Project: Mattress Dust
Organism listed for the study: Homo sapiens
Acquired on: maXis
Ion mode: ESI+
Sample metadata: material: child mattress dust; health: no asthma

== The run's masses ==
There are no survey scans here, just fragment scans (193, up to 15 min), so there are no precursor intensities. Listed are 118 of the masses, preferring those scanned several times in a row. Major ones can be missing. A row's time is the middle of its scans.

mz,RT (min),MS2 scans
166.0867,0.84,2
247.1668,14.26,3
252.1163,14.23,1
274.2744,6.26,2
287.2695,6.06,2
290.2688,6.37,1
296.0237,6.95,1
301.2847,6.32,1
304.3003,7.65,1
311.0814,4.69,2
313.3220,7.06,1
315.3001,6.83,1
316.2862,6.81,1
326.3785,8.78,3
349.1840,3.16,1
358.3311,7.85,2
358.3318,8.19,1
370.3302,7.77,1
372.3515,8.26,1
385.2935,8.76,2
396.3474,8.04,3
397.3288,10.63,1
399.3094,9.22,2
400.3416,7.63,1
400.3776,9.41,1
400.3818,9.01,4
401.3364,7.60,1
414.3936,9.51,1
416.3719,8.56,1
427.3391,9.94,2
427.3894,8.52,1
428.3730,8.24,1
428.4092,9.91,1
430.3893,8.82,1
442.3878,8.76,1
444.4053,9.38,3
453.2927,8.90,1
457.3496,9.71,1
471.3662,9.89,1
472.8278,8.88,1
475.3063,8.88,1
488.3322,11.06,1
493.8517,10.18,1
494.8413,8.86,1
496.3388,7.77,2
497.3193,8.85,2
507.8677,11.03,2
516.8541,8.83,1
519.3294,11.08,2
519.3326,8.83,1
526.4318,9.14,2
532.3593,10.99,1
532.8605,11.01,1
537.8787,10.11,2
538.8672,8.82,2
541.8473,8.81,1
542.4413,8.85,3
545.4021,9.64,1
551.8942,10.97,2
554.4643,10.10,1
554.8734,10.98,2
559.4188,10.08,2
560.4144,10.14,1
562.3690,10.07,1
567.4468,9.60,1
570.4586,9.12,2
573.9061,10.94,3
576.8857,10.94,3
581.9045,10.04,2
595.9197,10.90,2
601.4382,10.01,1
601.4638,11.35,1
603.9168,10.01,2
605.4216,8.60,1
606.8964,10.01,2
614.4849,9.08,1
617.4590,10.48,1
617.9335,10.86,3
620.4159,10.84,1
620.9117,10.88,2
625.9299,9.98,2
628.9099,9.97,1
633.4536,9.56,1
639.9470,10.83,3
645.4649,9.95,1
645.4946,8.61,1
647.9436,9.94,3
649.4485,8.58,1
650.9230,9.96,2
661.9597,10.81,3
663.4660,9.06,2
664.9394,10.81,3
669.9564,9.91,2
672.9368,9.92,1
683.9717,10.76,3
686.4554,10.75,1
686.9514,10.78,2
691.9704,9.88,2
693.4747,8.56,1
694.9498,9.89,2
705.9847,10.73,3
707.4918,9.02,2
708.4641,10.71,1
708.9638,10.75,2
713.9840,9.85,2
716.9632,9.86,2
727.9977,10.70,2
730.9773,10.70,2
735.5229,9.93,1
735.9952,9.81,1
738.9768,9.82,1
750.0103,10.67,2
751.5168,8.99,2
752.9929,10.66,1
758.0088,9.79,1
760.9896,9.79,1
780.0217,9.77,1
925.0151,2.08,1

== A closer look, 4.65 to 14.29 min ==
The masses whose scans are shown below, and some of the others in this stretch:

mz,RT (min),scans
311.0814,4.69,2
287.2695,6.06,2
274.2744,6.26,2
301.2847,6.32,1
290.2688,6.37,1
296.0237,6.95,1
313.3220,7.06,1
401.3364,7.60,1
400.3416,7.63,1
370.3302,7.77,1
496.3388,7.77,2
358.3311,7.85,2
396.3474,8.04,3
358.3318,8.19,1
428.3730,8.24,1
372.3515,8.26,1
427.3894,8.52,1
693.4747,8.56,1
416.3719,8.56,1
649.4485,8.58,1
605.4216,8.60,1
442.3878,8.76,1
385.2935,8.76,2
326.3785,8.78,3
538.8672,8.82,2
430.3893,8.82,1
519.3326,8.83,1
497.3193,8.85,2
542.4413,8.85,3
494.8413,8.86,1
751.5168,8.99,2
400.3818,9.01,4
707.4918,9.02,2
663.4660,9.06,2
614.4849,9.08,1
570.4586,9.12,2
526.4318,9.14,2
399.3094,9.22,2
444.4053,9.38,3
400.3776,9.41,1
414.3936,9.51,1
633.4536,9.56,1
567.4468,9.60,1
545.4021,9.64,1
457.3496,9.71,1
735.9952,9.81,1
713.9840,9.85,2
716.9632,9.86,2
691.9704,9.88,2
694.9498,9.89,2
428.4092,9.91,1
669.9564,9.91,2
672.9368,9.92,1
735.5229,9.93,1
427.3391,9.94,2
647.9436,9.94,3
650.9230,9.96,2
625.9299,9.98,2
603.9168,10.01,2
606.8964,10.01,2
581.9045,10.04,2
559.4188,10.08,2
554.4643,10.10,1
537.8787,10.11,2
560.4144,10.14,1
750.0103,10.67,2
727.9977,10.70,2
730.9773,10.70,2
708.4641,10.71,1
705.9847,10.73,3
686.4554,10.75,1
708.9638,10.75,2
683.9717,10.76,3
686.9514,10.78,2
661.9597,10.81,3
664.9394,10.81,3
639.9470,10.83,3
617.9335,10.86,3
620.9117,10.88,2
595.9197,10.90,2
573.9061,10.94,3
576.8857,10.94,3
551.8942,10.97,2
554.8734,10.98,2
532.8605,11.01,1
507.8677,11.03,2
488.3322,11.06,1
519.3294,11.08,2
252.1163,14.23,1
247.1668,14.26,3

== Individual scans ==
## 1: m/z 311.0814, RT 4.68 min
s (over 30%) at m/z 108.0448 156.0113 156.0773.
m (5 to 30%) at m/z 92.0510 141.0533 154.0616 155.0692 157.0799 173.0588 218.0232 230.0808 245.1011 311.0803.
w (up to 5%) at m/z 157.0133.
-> [M+H]+ of C12H14N4O4S, probably Sulfadimethoxine, COc1cc(NS(=O)(=O)c2ccc(N)cc2)nc(OC)n1. Class: Benzene and substituted derivatives.
Peak assignments:
- m/z 108.0448 C6H6NO+
- m/z 154.0616 C6H8N3O2+
- m/z 155.0692 C8H11O3+
- m/z 156.0113 C6H6NO2S+
- m/z 156.0773 C6H10N3O2+
- m/z 218.0232 C6H8N3O4S+ (loss of C6H7N)
- m/z 245.1011 C12H13N4O2+ (loss of H2O2S)
- m/z 311.0803 C12H15N4O4S+ (precursor)
Chance of each structure for C12H14N4O4S [M+H]+:
- Sulfadimethoxine, COc1cc(NS(=O)(=O)c2ccc(N)cc2)nc(OC)n1 0.78
- sulphamoprine, COc1cc(OC)nc(NS(=O)(=O)c2ccc(N)cc2)n1 0.09
- Sulfadoxine, COc1ncnc(NS(=O)(=O)c2ccc(N)cc2)c1OC 0.05
- not listed 0.08

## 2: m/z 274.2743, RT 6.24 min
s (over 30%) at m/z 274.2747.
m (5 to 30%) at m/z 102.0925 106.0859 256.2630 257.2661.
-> Tentatively Lauryldiethanolamine, CCCCCCCCCCCCN(CCO)CCO or a related isomer (C16H35NO2, [M+H]+).
Peak assignments:
- m/z 102.0925 C5H12NO+
- m/z 106.0859 C4H12NO2+
- m/z 256.2630 C16H34NO+ (loss of H2O)
- m/z 274.2747 C16H36NO2+ (precursor)

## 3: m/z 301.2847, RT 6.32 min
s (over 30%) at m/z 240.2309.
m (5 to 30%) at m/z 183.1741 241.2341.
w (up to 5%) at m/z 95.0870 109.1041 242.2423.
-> Likely lauramidopropyl dimethylamine oxide, CCCCCCCCCCCC(=O)NCCC[N+](C)(C)[O-] or a close isomer (C17H36N2O2, [M+H]+). Class: Fatty Acyls.
Peak assignments:
- m/z 95.0870 C7H11+
- m/z 183.1741 C12H23O+
- m/z 240.2309 C15H30NO+ (loss of C2H7NO)

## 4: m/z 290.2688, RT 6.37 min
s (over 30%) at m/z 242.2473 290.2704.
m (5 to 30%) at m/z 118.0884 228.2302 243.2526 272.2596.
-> Likely formula C16H35NO3 ([M+H]+, ion C16H36NO3+). Class: Organonitrogen compounds.
Peak assignments:
- m/z 228.2302 C14H30NO+ (loss of C2H6O2)
- m/z 242.2473 C15H32NO+ (loss of CH4O2)
- m/z 272.2596 C16H34NO2+ (loss of H2O)
- m/z 290.2704 C16H36NO3+ (precursor)
Chance of each structure for C16H35NO3 [M+H]+:
- N,N-bis(2-hydroxyethyl)dodecan-1-amine oxide, CCCCCCCCCCCC[N+]([O-])(CCO)CCO 0.46
- not listed 0.54

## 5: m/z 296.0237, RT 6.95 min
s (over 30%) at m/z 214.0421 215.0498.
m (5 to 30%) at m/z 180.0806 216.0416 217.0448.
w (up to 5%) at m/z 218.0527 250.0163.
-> [M+H]+ of C14H11Cl2NO2, probably Diclofenac, O=C(O)Cc1ccccc1Nc1c(Cl)cccc1Cl.
Peak assignments:
- m/z 180.0806 C13H10N+
- m/z 214.0421 C13H9ClN+ (loss of CH3ClO2)
Chance of each structure for C14H11Cl2NO2 [M+H]+:
- Diclofenac, O=C(O)Cc1ccccc1Nc1c(Cl)cccc1Cl 0.89
- 2-[3-amino-2-(2,6-dichlorophenyl)phenyl]acetic acid, Nc1cccc(CC(=O)O)c1-c1c(Cl)cccc1Cl 0.05
- not listed 0.06

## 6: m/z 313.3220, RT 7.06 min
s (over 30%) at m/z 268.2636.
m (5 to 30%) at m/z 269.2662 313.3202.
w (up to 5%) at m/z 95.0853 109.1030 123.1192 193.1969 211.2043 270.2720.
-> Likely N-[3-(dimethylamino)propyl]tetradecanamide, CCCCCCCCCCCCCC(=O)NCCCN(C)C or a close isomer (C19H40N2O, [M+H]+). Class: Fatty Acyls.
Peak assignments:
- m/z 268.2636 C17H34NO+ (loss of C2H7N)
- m/z 313.3202 C19H41N2O+ (precursor)

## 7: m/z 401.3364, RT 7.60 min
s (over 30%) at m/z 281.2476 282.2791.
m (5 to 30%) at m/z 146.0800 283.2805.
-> Tentatively CCCCCCCCCCCCCCCC(=O)NCCN(CCO)CC(=O)O or a related isomer (C22H44N2O4, [M+H]+). Class: Carboxylic acids and derivatives.
Peak assignments:
- m/z 146.0800 C6H12NO3+
- m/z 281.2476 C18H33O2+
- m/z 282.2791 C18H36NO+

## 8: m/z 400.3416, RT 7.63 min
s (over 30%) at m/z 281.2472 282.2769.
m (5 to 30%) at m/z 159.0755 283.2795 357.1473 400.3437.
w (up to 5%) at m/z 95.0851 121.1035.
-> Best ion formula, uncertain: C23H46NO4+. A better scan would help confirm this.
Peak assignments:
- m/z 281.2472 C18H33O2+
- m/z 282.2769 C18H36NO+
- m/z 400.3437 C23H46NO4+ (precursor)
Chance of each structure for C23H46NO4 [M]+:
- 2-[(3S)-3-acetyloxyhexadecanoyl]oxyethyl-trimethylazanium, CCCCCCCCCCCCCC(CC(=O)OCC[N+](C)(C)C)OC(C)=O 0.27
- not listed 0.73

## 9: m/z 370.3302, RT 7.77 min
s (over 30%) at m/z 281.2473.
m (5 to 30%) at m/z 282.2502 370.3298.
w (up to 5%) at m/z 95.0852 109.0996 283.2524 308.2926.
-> Likely formula C22H44NO3 ([M]+, ion C22H44NO3+).
Peak assignments:
- m/z 281.2473 C18H33O2+ (loss of C4H11NO)
- m/z 370.3298 C22H44NO3+ (precursor)
Chance of each structure for C22H44NO3 [M]+:
- CCCCCCC=CCCCCCCCC(=O)OCC[N+](C)(C)CCO (in silico) 0.19
- not listed 0.81

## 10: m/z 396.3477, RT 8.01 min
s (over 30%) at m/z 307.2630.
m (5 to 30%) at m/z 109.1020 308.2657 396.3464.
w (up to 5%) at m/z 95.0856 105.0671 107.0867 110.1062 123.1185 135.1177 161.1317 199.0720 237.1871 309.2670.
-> Best ion formula, uncertain: C24H46NO3+.
Peak assignments:
- m/z 109.1020 C8H13+
- m/z 307.2630 C20H35O2+ (loss of C4H11NO)
- m/z 396.3464 C24H46NO3+ (precursor)
Chance of each structure for C24H46NO3 [M]+:
- CCCCCC=CCC=CCCCCCCCC(=O)OCC[N+](C)(C)CCO (in silico) 0.16
- not listed 0.84

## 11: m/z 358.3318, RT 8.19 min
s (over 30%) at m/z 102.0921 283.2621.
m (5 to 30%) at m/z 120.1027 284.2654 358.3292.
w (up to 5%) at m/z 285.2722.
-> Best ion formula, uncertain: C21H44NO3+. A better scan would help confirm this.
Peak assignments:
- m/z 102.0921 C5H12NO+
- m/z 120.1027 C5H14NO2+
- m/z 283.2621 C18H35O2+ (loss of C3H9NO)
- m/z 358.3292 C21H44NO3+ (precursor)

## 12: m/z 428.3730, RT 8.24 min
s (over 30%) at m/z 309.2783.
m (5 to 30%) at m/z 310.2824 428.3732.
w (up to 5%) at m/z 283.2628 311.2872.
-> Tentatively CCCCCCCCC=CCCCCCCCC(=O)OCC[N+](C)(CCO)CCO or a related isomer (C25H50NO4, [M]+).
Peak assignments:
- m/z 309.2783 C20H37O2+
- m/z 428.3732 C25H50NO4+ (precursor)

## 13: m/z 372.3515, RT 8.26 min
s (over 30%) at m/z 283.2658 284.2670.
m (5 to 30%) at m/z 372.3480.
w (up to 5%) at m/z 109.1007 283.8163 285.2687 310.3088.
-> Tentatively 2-hexadecanoyloxyethyl-(2-hydroxyethyl)-dimethylazanium, CCCCCCCCCCCCCCCC(=O)OCC[N+](C)(C)CCO or a related isomer (C22H46NO3, [M]+). Class: Organonitrogen compounds.
Peak assignments:
- m/z 283.2658 C18H35O2+ (loss of C4H11NO)
- m/z 372.3480 C22H46NO3+ (precursor)

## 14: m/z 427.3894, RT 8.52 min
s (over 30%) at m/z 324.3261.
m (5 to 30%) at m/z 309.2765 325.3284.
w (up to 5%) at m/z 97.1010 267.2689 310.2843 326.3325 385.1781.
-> Tentatively carboxymethyl-dimethyl-[3-(octadecanoylamino)propyl]azanium, CCCCCCCCCCCCCCCCCC(=O)NCCC[N+](C)(C)CC(=O)[O-] or a related isomer (C25H50N2O3, [M+H]+).
Peak assignments:
- m/z 309.2765 C20H37O2+
- m/z 324.3261 C21H42NO+

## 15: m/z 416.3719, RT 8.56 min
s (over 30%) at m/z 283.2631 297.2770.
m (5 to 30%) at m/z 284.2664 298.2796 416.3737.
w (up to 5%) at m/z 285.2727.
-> Best ion formula, uncertain: C24H50NO4+.
Peak assignments:
- m/z 283.2631 C18H35O2+
- m/z 297.2770 C19H37O2+
- m/z 416.3737 C24H50NO4+ (precursor)

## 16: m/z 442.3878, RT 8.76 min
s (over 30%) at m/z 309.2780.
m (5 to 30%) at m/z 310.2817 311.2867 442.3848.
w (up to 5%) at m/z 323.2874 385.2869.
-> Best ion formula, uncertain: C26H52NO4+. A better scan would help confirm this.
Peak assignments:
- m/z 309.2780 C20H37O2+
- m/z 442.3848 C26H52NO4+ (precursor)

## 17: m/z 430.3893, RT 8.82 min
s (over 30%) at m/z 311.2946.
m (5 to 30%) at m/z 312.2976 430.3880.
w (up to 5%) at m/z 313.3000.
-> Tentatively bis(2-hydroxyethyl)-methyl-(2-octadecanoyloxyethyl)azanium, CCCCCCCCCCCCCCCCCC(=O)OCC[N+](C)(CCO)CCO or a related isomer (C25H52NO4, [M]+).
Peak assignments:
- m/z 311.2946 C20H39O2+
- m/z 430.3880 C25H52NO4+ (precursor)

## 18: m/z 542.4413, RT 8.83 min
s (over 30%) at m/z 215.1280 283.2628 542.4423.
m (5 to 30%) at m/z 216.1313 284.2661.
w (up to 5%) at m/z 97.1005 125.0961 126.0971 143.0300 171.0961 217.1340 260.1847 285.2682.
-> Best ion formula, uncertain: C31H60NO6+.
Peak assignments:
- m/z 215.1280 C11H19O4+
- m/z 283.2628 C18H35O2+
- m/z 542.4423 C31H60NO6+ (precursor)
Chance of each structure for C31H60NO6 [M]+:
- CCCCCCCCCCCCCCCC(=O)OCC[N+](C)(C)CCOC(=O)CCCCCCCC(=O)O (in silico) 0.15
- not listed 0.85

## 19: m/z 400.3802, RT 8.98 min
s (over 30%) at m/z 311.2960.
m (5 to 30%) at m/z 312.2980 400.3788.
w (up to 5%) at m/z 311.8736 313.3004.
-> Tentatively 2-hydroxyethyl-dimethyl-(2-octadecanoyloxyethyl)azanium, CCCCCCCCCCCCCCCCCC(=O)OCC[N+](C)(C)CCO or a related isomer (C24H50NO3, [M]+).
Peak assignments:
- m/z 311.2960 C20H39O2+ (loss of C4H11NO)
- m/z 400.3788 C24H50NO3+ (precursor)

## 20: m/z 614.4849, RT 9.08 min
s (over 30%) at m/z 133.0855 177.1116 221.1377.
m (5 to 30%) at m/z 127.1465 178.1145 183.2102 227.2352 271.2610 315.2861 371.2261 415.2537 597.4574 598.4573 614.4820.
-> Tentatively CCCCCCCCCCCCCOCCOCCOCCOCCOCCOCCOCCOCCOCCO or a related isomer (C31H64O10, [M+NH4]+).
Peak assignments:
- m/z 127.1465 C9H19+
- m/z 183.2102 C13H27+
- m/z 227.2352 C15H31O+
- m/z 271.2610 C17H35O2+
- m/z 315.2861 C19H39O3+
- m/z 371.2261 C16H35O9+
- m/z 415.2537 C18H39O10+
- m/z 597.4574 C31H65O10+ (loss of NH3)
- m/z 598.4573 C30H64NO10+ (loss of CH4)
- m/z 614.4820 C31H68NO10+ (precursor)
Chance of each structure for C31H64O10 [M+NH4]+:
- CCCCCCCCCCCCCOCCOCCOCCOCCOCCOCCOCCOCCOCCO 0.37
- CC(C)CCCCCCCCCCOCCOCCOCCOCCOCCOCCOCCOCCOCCO 0.06
- CCCCCCCCCCC(C)COCCOCCOCCOCCOCCOCCOCCOCCOCCO 0.04
- not listed 0.53

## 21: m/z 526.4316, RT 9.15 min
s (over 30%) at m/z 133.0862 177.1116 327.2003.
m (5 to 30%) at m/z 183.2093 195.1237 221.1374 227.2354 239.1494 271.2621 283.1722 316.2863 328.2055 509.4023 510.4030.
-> Likely formula C27H56O8 ([M+NH4]+, ion C27H60NO8+). Class: Organooxygen compounds. A better scan would help confirm this.
Peak assignments:
- m/z 183.2093 C13H27+
- m/z 195.1237 C8H19O5+
- m/z 227.2354 C15H31O+
- m/z 239.1494 C10H23O6+
- m/z 271.2621 C17H35O2+
- m/z 327.2003 C14H31O8+
- m/z 509.4023 C27H57O8+ (loss of NH3)
Chance of each structure for C27H56O8 [M+NH4]+:
- CCCCCCCCCCCCCOCCOCCOCCOCCOCCOCCOCCO 0.13
- CC(C)CCCCCCCCCCOCCOCCOCCOCCOCCOCCOCCO 0.11
- not listed 0.76

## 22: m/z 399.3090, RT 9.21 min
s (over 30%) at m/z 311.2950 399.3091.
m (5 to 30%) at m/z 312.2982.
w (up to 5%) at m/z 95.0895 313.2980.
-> Tentatively 2-[2-[2-(2-tridecan-7-yloxyethoxy)ethoxy]ethoxy]ethanol, CCCCCCC(CCCCCC)OCCOCCOCCOCCO or a related isomer (C21H44O5, [M+Na]+). This ion alone may not settle the call.
Peak assignments:
- m/z 311.2950 C20H39O2+
- m/z 399.3091 C21H44NaO5+ (precursor)

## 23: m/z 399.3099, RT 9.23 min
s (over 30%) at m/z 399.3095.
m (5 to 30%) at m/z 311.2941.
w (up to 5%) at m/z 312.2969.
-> Tentatively 2-[2-[2-(2-tridecan-7-yloxyethoxy)ethoxy]ethoxy]ethanol, CCCCCCC(CCCCCC)OCCOCCOCCOCCO or a related isomer (C21H44O5, [M+Na]+). This ion alone may not settle the call.
Peak assignments:
- m/z 311.2941 C20H39O2+
- m/z 399.3095 C21H44NaO5+ (precursor)

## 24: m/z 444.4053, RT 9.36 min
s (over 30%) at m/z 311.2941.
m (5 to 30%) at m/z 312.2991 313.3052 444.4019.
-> Best ion formula, uncertain: C26H54NO4+.
Peak assignments:
- m/z 311.2941 C20H39O2+
- m/z 444.4019 C26H54NO4+ (precursor)
Chance of each structure for C26H54NO4 [M]+:
- CCCCCCCCCCCCCCCCCC(=O)OCC[N+](C)(C)CCOCCO (in silico) 0.11
- not listed 0.89

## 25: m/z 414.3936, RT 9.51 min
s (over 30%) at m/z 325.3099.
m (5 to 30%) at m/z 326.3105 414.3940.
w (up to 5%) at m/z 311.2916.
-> Likely formula C25H52NO3 ([M]+, ion C25H52NO3+).
Peak assignments:
- m/z 311.2916 C20H39O2+
- m/z 325.3099 C21H41O2+ (loss of C4H11NO)
- m/z 414.3940 C25H52NO3+ (precursor)
Chance of each structure for C25H52NO3 [M]+:
- CCCCCCCCCCCCCCCCCC(=O)OCCC[N+](C)(C)CCO (in silico) 0.11
- not listed 0.89

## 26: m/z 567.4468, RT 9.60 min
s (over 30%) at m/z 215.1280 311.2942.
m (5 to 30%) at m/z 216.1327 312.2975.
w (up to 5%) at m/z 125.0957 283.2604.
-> Likely formula C30H62O9 ([M+H]+, ion C30H63O9+). A better scan would help confirm this.
Peak assignments:
- m/z 215.1280 C11H19O4+
- m/z 283.2604 C18H35O2+
- m/z 311.2942 C20H39O2+
Chance of each structure for C30H62O9 [M+H]+:
- CCCCCCCCCCCCCCOCCOCCOCCOCCOCCOCCOCCOCCO 0.35
- not listed 0.65

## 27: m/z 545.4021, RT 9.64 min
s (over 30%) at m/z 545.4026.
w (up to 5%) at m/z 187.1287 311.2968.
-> Best ion formula, uncertain: C28H58NaO8+. A better scan would help confirm this.

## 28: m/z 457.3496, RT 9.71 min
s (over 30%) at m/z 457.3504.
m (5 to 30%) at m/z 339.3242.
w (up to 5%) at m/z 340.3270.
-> Best ion formula, uncertain: C24H50NaO6+. This ion alone may not settle the call.
Peak assignments:
- m/z 339.3242 C22H43O2+
- m/z 457.3504 C24H50NaO6+ (precursor)

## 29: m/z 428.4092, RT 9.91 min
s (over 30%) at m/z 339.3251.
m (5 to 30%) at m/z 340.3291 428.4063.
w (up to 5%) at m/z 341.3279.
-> Likely formula C26H54NO3 ([M]+, ion C26H54NO3+).
Peak assignments:
- m/z 339.3251 C22H43O2+ (loss of C4H11NO)
- m/z 428.4063 C26H54NO3+ (precursor)
Chance of each structure for C26H54NO3 [M]+:
- CCCCCCCCCCCCCCCCCCCC(=O)OCC[N+](C)(C)CCO (in silico) 0.17
- not listed 0.83

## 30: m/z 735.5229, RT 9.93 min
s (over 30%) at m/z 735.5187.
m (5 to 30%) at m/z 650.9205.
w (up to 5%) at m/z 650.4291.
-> Composition C37H76NaO12+; not identified further. This ion alone may not settle the call.

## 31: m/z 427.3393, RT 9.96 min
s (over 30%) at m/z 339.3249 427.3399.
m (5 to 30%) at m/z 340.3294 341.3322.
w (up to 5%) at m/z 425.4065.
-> Tentatively 2-[2-[2-(2-pentadecoxyethoxy)ethoxy]ethoxy]ethanol, CCCCCCCCCCCCCCCOCCOCCOCCOCCO or a related isomer (C23H48O5, [M+Na]+). Class: Organooxygen compounds. This ion alone may not settle the call.
Peak assignments:
- m/z 339.3249 C22H43O2+
- m/z 427.3399 C23H48NaO5+ (precursor)

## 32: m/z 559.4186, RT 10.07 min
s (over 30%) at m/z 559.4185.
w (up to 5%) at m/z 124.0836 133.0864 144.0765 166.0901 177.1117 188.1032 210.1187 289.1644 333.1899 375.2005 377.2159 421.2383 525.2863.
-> Likely formula C29H60O8 ([M+Na]+, ion C29H60NaO8+). Class: Organooxygen compounds.
Peak assignments:
- m/z 375.2005 C16H32NaO8+
- m/z 377.2159 C16H34NaO8+
- m/z 559.4185 C29H60NaO8+ (precursor)
Chance of each structure for C29H60O8 [M+Na]+:
- CCCCCCCCCCCCCOCCOCCOCCOCCOCCOCCOCCOCC 0.36
- CCCCCCCCCCCCCCCOCCOCCOCCOCCOCCOCCOCCO 0.15
- CCCCCCCCCCCCOCCOCCOCCOCCOCCCCCOCCOCCO 0.04
- not listed 0.45

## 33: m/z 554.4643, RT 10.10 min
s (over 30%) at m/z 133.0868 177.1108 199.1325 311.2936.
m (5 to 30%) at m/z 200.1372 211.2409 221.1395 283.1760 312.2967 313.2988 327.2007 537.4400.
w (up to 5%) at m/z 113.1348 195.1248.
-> Comes out with scan 32, and the two masses fit one molecule, C29H60O8, as [M+Na]+ there and [M+NH4]+ here. The ion is then C29H64NO8+.
Peak assignments:
- m/z 199.1325 C11H19O3+
- m/z 211.2409 C15H31+
- m/z 283.1760 C12H27O7+
- m/z 327.2007 C14H31O8+
- m/z 537.4400 C29H61O8+ (loss of NH3)
Chance of each structure for C29H60O8 [M+NH4]+:
- CCCCCCCCCCCCCCCOCCOCCOCCOCCOCCOCCOCCO 0.49
- not listed 0.51

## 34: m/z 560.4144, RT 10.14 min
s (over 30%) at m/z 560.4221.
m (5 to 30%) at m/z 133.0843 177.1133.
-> Best ion formula, uncertain: C29H60NaO8+. The selected precursor is its M+1 isotope peak.

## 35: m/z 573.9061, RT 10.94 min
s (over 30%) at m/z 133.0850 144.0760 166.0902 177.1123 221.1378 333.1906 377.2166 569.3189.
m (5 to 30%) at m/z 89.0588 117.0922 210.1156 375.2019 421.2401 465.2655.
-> Fragments with one fitting formula: 89.0588 C4H9O2+. Possible markers: 89.0588 (polyethylene glycol unit).

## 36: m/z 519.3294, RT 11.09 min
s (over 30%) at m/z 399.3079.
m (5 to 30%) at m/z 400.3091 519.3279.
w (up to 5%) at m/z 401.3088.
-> Likely formula C28H48O7 ([M+Na]+, ion C28H48NaO7+).
Chance of each structure for C28H48O7 [M+Na]+:
- CCCCCCCCCCCCCOCCOCCOCCOCCOC(=O)c1ccccc1O (in silico) 0.12
- not listed 0.88

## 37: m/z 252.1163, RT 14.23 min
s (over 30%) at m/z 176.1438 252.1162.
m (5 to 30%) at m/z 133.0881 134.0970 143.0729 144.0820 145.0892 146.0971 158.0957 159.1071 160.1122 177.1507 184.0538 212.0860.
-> Tentative formulas, best first: C12H18N3OS+, score 0.33.

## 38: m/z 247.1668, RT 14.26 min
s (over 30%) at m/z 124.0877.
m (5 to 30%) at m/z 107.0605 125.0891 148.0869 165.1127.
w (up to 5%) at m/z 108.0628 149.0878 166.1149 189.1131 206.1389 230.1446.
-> Best ion formula, uncertain: C12H19N6+.
Peak assignments:
- m/z 107.0605 C6H7N2+
- m/z 124.0877 C6H10N3+
- m/z 148.0869 C8H10N3+ (loss of C4H9N3)
- m/z 165.1127 C8H13N4+ (loss of C4H6N2)

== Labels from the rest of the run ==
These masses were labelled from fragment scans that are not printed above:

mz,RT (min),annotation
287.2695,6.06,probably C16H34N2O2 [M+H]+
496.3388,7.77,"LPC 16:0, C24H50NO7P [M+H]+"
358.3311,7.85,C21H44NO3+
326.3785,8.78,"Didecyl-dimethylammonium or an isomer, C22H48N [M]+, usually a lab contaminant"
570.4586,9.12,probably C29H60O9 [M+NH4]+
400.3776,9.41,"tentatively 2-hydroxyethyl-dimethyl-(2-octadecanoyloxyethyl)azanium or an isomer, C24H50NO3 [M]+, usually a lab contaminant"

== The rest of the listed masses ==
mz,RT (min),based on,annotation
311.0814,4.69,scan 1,"likely Sulfadimethoxine, C12H14N4O4S [M+H]+, often an added standard"
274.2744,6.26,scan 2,"tentatively Lauryldiethanolamine or an isomer, C16H35NO2 [M+H]+, usually a lab contaminant"
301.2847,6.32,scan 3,"likely lauramidopropyl dimethylamine oxide or an isomer, C17H36N2O2 [M+H]+, usually a lab contaminant"
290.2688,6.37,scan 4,probably C16H35NO3 [M+H]+
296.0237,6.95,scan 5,"likely Diclofenac, C14H11Cl2NO2 [M+H]+"
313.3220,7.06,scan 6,"likely N-[3-(dimethylamino)propyl]tetradecanamide or an isomer, C19H40N2O [M+H]+, usually a lab contaminant"
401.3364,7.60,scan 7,"tentatively CCCCCCCCCCCCCCCC(=O)NCCN(CCO)CC(=O)O or an isomer, C22H44N2O4 [M+H]+, usually a lab contaminant"
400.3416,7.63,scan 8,tentatively C23H46NO4+
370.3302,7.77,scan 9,probably C22H44NO3 [M]+
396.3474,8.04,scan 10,tentatively C24H46NO3+
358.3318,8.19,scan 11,tentatively C21H44NO3+
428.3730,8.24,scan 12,"tentatively CCCCCCCCC=CCCCCCCCC(=O)OCC[N+](C)(CCO)CCO or an isomer, C25H50NO4 [M]+, usually a lab contaminant"
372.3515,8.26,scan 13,"tentatively 2-hexadecanoyloxyethyl-(2-hydroxyethyl)-dimethylazanium or an isomer, C22H46NO3 [M]+"
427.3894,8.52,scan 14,"tentatively carboxymethyl-dimethyl-[3-(octadecanoylamino)propyl]azanium or an isomer, C25H50N2O3 [M+H]+, usually a lab contaminant"
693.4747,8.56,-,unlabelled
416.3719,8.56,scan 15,tentatively C24H50NO4+
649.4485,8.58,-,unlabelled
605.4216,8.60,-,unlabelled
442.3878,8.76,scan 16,tentatively C26H52NO4+
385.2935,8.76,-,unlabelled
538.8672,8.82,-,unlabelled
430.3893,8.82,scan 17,"tentatively bis(2-hydroxyethyl)-methyl-(2-octadecanoyloxyethyl)azanium or an isomer, C25H52NO4 [M]+, usually a lab contaminant"
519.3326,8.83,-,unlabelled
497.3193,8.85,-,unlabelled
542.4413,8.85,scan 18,tentatively C31H60NO6+
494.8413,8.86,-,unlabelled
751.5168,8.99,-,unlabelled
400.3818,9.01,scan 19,"tentatively 2-hydroxyethyl-dimethyl-(2-octadecanoyloxyethyl)azanium or an isomer, C24H50NO3 [M]+, usually a lab contaminant"
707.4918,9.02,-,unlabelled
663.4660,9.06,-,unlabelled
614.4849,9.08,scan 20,"tentatively CCCCCCCCCCCCCOCCOCCOCCOCCOCCOCCOCCOCCOCCO or an isomer, C31H64O10 [M+NH4]+, usually a lab contaminant"
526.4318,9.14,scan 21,probably C27H56O8 [M+NH4]+
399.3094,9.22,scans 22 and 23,"tentatively 2-[2-[2-(2-tridecan-7-yloxyethoxy)ethoxy]ethoxy]ethanol or an isomer, C21H44O5 [M+Na]+, usually a lab contaminant"
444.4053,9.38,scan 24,tentatively C26H54NO4+
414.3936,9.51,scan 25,probably C25H52NO3 [M]+
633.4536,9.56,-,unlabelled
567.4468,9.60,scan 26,probably C30H62O9 [M+H]+
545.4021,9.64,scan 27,tentatively C28H58NaO8+
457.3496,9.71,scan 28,tentatively C24H50NaO6+
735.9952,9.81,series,"probably a PEG-type polymer or detergent, in a series 44.026 Da apart in neutral mass"
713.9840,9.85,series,"probably a PEG-type polymer or detergent, in a series 44.026 Da apart in neutral mass"
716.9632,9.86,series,"probably a PEG-type polymer or detergent, in a series 44.026 Da apart in neutral mass"
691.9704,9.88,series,"probably a PEG-type polymer or detergent, in a series 44.026 Da apart in neutral mass"
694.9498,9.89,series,"probably a PEG-type polymer or detergent, in a series 44.026 Da apart in neutral mass"
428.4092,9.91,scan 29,probably C26H54NO3 [M]+
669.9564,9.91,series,"probably a PEG-type polymer or detergent, in a series 44.026 Da apart in neutral mass"
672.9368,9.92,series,"probably a PEG-type polymer or detergent, in a series 44.026 Da apart in neutral mass"
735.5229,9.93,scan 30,probably C37H76NaO12+
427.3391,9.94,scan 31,"tentatively 2-[2-[2-(2-pentadecoxyethoxy)ethoxy]ethoxy]ethanol or an isomer, C23H48O5 [M+Na]+, usually a lab contaminant"
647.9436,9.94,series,"probably a PEG-type polymer or detergent, in a series 44.026 Da apart in neutral mass"
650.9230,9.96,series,"probably a PEG-type polymer or detergent, in a series 44.026 Da apart in neutral mass"
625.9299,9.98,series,"probably a PEG-type polymer or detergent, in a series 44.026 Da apart in neutral mass"
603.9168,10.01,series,"probably a PEG-type polymer or detergent, in a series 44.026 Da apart in neutral mass"
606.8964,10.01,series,"probably a PEG-type polymer or detergent, in a series 44.026 Da apart in neutral mass"
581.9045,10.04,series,"probably a PEG-type polymer or detergent, in a series 44.026 Da apart in neutral mass"
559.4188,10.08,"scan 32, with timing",probably [M+Na]+ of the molecule that gives 554.4643 (C29H60O8)
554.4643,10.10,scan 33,probably C29H60O8 [M+NH4]+
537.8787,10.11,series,"probably a PEG-type polymer or detergent, in a series 44.026 Da apart in neutral mass"
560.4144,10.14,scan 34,perhaps an isotope peak of C29H60NaO8+
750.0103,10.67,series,"probably a PEG-type polymer or detergent, in a series 44.026 Da apart in neutral mass"
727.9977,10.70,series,"probably a PEG-type polymer or detergent, in a series 44.026 Da apart in neutral mass"
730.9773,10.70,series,"probably a PEG-type polymer or detergent, in a series 44.026 Da apart in neutral mass"
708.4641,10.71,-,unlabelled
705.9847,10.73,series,"probably a PEG-type polymer or detergent, in a series 44.026 Da apart in neutral mass"
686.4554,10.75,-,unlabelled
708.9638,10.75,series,"probably a PEG-type polymer or detergent, in a series 44.026 Da apart in neutral mass"
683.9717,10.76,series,"probably a PEG-type polymer or detergent, in a series 44.026 Da apart in neutral mass"
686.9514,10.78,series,"probably a PEG-type polymer or detergent, in a series 44.026 Da apart in neutral mass"
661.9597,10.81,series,"probably a PEG-type polymer or detergent, in a series 44.026 Da apart in neutral mass"
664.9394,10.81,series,"probably a PEG-type polymer or detergent, in a series 44.026 Da apart in neutral mass"
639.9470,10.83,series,"probably a PEG-type polymer or detergent, in a series 44.026 Da apart in neutral mass"
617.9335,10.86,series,"probably a PEG-type polymer or detergent, in a series 44.026 Da apart in neutral mass"
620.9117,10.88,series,"probably a PEG-type polymer or detergent, in a series 44.026 Da apart in neutral mass"
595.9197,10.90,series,"probably a PEG-type polymer or detergent, in a series 44.026 Da apart in neutral mass"
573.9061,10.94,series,"probably a PEG-type polymer or detergent, in a series 44.026 Da apart in neutral mass"
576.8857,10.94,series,"probably a PEG-type polymer or detergent, in a series 44.026 Da apart in neutral mass"
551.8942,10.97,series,"probably a PEG-type polymer or detergent, in a series 44.026 Da apart in neutral mass"
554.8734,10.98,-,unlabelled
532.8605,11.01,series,"probably a PEG-type polymer or detergent, in a series 44.026 Da apart in neutral mass"
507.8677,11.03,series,"probably a PEG-type polymer or detergent, in a series 44.026 Da apart in neutral mass"
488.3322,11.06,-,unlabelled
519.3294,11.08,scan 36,probably C28H48O7 [M+Na]+
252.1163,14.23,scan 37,unlabelled
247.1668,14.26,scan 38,tentatively C12H19N6+

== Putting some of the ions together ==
- At 10.10 min, 2 masses probably come from one molecule, C29H60O8: 554.4643 [M+NH4]+ and 559.4188 [M+Na]+.